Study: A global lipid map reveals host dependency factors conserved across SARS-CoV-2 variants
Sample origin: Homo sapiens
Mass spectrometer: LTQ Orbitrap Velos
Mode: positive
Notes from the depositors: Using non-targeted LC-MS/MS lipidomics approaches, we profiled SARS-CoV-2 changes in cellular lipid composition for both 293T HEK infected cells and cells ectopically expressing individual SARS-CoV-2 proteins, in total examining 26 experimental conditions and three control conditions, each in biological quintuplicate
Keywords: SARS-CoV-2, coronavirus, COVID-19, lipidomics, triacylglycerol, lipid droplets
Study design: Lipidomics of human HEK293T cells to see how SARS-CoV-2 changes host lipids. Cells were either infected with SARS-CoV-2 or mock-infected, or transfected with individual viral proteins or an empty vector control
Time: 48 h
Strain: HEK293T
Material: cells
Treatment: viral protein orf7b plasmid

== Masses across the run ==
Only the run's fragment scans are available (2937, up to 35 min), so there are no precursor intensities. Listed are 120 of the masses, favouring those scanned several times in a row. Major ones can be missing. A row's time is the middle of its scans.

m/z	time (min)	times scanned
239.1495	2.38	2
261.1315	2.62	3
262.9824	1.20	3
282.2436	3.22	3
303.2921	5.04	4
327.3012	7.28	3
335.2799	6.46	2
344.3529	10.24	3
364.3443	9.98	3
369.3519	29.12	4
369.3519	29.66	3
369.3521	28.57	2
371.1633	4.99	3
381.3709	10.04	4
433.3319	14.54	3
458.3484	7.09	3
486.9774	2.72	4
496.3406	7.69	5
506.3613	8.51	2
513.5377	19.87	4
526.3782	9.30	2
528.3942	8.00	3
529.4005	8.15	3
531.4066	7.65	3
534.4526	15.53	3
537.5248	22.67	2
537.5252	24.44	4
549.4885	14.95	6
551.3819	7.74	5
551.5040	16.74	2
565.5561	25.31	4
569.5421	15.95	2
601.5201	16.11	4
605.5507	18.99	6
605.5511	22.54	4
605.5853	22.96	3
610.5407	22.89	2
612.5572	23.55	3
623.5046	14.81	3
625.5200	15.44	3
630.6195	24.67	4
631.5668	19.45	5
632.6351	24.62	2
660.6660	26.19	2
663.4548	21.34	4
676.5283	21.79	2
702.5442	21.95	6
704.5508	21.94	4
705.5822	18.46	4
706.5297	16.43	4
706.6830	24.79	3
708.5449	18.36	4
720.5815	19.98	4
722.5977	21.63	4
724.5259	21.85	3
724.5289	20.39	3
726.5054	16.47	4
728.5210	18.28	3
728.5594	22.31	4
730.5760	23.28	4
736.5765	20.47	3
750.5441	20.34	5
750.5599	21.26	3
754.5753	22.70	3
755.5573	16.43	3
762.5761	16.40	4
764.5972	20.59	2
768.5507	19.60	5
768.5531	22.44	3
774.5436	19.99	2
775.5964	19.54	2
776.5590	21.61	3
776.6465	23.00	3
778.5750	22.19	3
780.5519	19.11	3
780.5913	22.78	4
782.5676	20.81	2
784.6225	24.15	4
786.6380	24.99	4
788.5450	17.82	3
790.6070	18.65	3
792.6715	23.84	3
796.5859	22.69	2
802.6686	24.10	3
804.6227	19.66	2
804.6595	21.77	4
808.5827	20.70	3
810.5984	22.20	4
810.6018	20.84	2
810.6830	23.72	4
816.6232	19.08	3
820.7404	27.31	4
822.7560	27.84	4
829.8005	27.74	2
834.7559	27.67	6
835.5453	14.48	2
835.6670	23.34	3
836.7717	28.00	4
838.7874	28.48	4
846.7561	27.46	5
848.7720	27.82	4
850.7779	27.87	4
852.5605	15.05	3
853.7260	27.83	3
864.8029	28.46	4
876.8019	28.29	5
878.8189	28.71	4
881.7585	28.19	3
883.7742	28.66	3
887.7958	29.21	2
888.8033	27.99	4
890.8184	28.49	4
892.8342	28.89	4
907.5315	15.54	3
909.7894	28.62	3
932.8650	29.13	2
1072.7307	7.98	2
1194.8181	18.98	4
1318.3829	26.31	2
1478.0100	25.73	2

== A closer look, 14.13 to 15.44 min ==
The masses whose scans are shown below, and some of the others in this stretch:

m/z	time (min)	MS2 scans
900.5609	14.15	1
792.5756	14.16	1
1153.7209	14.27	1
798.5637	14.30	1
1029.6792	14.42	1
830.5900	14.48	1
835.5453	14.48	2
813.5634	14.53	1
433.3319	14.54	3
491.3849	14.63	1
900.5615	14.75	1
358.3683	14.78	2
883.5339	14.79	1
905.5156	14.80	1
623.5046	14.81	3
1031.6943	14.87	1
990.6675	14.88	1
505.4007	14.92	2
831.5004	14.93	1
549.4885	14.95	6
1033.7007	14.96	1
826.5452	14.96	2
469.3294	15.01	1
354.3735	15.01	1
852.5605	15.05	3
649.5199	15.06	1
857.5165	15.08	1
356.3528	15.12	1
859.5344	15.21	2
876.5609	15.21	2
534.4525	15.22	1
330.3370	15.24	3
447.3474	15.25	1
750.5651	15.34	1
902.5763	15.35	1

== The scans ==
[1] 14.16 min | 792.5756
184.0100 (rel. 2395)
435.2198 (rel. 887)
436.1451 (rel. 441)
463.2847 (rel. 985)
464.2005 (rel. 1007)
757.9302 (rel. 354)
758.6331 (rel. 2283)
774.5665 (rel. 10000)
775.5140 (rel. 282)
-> The ion is C42H83NO10P+. Estimated probability 0.93. Class: Glycerophospholipids.
Peak assignments: 774.5665 = C42H81NO9P+ (loss of H2O)

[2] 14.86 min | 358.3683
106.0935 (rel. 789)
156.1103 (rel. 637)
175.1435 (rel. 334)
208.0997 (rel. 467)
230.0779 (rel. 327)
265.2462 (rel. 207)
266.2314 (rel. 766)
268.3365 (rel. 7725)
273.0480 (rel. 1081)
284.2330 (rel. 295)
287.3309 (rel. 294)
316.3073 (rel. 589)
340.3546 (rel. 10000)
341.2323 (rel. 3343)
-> Tentative composition C22H48NO2+.

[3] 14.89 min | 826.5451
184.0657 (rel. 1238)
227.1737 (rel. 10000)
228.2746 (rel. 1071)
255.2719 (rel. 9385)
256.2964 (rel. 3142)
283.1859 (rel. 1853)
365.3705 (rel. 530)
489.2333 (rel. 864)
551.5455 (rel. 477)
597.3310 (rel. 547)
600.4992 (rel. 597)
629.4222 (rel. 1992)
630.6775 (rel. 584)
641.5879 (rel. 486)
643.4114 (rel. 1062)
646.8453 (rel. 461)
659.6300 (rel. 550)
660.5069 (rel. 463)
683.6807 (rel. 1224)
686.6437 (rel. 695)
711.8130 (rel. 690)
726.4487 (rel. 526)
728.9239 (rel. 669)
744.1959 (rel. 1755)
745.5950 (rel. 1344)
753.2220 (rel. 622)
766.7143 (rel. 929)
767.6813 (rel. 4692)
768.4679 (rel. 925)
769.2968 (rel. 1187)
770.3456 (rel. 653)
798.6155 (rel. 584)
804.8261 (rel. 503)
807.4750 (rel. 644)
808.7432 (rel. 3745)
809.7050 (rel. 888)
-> Tentative composition C41H81NO13P+. Another ion of the same compound would help confirm this. Some main peaks are unassigned, so the spectrum may be mixed.

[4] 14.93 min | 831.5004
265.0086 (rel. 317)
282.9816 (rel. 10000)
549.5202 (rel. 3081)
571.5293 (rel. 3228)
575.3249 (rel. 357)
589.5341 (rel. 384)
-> Tentative composition C41H77NaO13P+. This scan alone may not settle the call.

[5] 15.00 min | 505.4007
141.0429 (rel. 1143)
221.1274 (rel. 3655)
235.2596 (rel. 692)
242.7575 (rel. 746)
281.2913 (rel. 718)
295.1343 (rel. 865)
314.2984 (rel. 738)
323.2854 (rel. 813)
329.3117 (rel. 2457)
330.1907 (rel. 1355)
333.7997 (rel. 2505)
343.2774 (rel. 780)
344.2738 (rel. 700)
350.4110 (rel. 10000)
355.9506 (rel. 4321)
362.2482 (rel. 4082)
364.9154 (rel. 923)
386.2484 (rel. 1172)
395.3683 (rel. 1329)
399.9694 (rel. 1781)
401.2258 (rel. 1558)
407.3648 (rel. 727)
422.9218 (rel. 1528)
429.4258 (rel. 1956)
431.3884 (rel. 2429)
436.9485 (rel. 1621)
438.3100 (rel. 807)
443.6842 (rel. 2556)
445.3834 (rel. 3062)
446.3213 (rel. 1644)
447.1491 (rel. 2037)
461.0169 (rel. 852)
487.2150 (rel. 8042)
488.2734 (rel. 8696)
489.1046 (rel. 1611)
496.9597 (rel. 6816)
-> Tentative composition C30H53N2O4+. This scan alone may not settle the call. Some main peaks are unassigned, so the spectrum may be mixed.

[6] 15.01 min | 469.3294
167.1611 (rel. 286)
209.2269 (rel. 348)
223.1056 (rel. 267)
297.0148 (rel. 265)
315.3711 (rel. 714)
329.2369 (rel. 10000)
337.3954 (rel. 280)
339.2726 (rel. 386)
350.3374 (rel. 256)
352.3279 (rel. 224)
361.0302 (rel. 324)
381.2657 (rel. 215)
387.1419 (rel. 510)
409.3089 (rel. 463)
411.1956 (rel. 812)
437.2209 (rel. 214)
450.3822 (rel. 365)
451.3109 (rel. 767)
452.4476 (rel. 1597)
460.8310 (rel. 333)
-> Tentative composition C28H46NaO4+. Another ion of the same compound would help confirm this. Some main peaks are unassigned, so the spectrum may be mixed.

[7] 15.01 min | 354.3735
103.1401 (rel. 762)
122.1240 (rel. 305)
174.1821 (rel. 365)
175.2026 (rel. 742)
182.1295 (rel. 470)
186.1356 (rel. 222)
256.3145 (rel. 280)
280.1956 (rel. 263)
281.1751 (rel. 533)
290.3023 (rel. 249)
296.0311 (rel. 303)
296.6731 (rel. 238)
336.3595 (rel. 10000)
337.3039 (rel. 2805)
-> Tentative composition C23H48NO+. This scan alone may not settle the call.

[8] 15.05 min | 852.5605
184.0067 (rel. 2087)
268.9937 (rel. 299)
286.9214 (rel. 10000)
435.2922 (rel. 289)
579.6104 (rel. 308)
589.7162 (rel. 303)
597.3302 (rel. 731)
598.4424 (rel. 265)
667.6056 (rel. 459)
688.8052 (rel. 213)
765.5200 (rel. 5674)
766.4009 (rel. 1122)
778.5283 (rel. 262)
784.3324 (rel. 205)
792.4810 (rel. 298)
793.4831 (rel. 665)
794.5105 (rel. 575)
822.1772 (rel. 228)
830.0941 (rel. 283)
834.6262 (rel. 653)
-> Tentative composition C48H79NNaO10+. Another ion of the same compound would help confirm this. Some main peaks are unassigned, so the spectrum may be mixed.

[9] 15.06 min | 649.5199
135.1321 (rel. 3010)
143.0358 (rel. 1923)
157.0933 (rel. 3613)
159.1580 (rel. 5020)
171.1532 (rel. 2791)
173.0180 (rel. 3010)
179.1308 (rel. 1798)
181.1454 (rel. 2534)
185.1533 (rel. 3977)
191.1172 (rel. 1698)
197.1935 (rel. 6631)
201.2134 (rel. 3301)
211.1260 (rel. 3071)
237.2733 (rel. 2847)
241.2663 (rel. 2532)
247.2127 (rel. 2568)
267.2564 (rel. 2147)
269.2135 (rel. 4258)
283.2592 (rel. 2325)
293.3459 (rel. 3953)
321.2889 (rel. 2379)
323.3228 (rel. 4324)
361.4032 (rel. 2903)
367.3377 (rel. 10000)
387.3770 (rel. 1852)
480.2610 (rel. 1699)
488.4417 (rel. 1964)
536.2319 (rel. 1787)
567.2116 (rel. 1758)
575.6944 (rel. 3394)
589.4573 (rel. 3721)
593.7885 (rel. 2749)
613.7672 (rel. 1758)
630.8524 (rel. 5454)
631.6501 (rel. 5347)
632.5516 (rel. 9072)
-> Tentative composition C43H69O4+. Some main peaks are unassigned, so the spectrum may be mixed.

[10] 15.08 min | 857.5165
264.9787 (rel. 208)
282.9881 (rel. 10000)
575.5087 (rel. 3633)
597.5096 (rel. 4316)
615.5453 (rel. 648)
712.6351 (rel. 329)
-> Tentative composition C43H79NaO13P+.

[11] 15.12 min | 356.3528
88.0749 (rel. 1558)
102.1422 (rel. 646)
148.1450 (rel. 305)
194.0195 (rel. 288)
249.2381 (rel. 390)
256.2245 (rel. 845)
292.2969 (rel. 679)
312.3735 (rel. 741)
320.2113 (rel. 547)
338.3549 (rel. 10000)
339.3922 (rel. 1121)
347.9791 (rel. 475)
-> The ion is C22H46NO2+. Some main peaks are unassigned, so the spectrum may be mixed.

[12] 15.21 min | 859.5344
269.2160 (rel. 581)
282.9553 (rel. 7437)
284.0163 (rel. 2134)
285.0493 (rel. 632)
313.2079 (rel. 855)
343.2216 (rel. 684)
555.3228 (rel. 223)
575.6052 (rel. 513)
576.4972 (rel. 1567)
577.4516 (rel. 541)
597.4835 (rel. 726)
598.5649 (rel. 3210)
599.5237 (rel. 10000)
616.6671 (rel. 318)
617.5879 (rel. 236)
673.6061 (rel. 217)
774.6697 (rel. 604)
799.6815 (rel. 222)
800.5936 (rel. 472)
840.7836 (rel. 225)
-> Tentative composition C50H76NaO10+. This scan alone may not settle the call.

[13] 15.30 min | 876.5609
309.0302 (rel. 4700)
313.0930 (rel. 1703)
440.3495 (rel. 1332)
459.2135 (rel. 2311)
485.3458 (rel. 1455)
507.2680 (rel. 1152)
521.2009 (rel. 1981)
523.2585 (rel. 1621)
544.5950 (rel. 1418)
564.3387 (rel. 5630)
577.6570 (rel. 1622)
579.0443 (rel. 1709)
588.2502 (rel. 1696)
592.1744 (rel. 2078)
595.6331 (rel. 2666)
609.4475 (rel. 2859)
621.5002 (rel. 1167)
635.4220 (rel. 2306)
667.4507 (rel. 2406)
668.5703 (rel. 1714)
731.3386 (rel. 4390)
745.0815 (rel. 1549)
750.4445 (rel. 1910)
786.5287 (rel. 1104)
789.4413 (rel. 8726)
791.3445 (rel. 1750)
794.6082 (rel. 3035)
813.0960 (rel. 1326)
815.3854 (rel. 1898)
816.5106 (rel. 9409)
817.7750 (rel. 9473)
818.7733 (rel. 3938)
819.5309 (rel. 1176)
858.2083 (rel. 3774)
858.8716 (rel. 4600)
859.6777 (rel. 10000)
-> Tentative composition C45H83NO13P+.

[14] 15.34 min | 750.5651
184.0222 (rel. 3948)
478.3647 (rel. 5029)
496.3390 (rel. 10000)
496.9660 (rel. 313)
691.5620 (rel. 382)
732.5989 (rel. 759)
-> Tentative composition C40H81NO9P+. This scan alone may not settle the call.

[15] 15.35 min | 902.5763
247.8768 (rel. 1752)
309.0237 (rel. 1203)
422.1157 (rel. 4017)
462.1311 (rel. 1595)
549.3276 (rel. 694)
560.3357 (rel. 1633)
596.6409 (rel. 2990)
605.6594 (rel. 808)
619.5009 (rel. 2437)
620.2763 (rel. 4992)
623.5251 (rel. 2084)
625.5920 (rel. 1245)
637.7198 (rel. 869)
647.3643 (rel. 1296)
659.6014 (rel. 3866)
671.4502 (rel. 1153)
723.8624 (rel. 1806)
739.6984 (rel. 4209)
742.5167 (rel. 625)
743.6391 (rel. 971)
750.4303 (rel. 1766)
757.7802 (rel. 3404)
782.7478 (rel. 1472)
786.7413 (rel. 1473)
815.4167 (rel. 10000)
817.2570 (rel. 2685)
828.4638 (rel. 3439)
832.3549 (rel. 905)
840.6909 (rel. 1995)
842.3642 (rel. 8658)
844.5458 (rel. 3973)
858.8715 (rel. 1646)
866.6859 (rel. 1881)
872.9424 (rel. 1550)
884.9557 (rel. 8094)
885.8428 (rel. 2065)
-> Tentative composition C47H85NO13P+. Some main peaks are unassigned, so the spectrum may be mixed.

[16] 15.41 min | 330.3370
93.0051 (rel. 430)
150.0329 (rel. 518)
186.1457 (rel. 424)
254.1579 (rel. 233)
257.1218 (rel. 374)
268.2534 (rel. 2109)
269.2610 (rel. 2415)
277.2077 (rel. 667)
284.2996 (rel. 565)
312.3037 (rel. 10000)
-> The ion is C20H44NO2+. This scan alone may not settle the call. Estimated probability 0.90.
Structure candidates for C20H40O2 [M+NH4]+, most likely first: eicosanoate, CCCCCCCCCCCCCCCCCCCC(=O)O (29%); ethyl stearate, CCCCCCCCCCCCCCCCCC(=O)OCC (5%); Decyl decanoate, CCCCCCCCCCOC(=O)CCCCCCCCC (3%); something else (63%)

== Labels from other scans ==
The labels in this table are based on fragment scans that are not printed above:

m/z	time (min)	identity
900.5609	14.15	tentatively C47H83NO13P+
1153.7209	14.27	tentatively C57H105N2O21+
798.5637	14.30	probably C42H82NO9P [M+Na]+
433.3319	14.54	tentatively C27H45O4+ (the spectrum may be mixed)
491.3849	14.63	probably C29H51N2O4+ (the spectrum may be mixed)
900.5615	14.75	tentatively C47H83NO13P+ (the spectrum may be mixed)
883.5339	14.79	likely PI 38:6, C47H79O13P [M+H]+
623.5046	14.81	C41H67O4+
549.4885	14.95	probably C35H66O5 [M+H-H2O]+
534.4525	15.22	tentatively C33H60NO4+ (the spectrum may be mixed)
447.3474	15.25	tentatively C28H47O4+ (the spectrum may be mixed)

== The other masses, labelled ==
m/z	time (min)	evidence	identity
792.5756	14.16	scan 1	C42H83NO10P+
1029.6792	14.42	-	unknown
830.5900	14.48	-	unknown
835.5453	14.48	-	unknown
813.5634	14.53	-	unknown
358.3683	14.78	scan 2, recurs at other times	tentatively C22H48NO2+ (perhaps background, or a peak's tail)
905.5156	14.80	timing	probably [M+Na]+ of the molecule that gives 883.5339 (likely PI 38:6)
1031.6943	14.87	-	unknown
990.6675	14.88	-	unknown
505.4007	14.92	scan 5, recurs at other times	tentatively C30H53N2O4+ (the spectrum may be mixed) (perhaps background, or a peak's tail)
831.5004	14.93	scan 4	tentatively C41H77NaO13P+
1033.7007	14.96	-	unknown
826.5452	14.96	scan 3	tentatively C41H81NO13P+ (the spectrum may be mixed)
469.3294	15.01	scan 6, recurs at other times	tentatively C28H46NaO4+ (the spectrum may be mixed) (perhaps background, or a peak's tail)
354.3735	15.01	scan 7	tentatively C23H48NO+
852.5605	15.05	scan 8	tentatively C48H79NNaO10+ (the spectrum may be mixed)
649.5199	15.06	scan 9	tentatively C43H69O4+ (the spectrum may be mixed)
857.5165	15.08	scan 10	tentatively C43H79NaO13P+
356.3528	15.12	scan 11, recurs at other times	probably C22H46NO2+ (the spectrum may be mixed) (perhaps background, or a peak's tail)
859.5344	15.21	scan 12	tentatively C50H76NaO10+
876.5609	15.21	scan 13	tentatively C45H83NO13P+
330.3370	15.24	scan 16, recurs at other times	probably C20H44NO2+ (perhaps background, or a peak's tail)
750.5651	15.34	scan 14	tentatively C40H81NO9P+
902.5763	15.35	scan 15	tentatively C47H85NO13P+ (the spectrum may be mixed)

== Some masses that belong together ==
- At 14.79 min, 2 masses probably come from one molecule, likely PI 38:6 (C47H79O13P): 883.5339 [M+H]+ and 905.5156 [M+Na]+.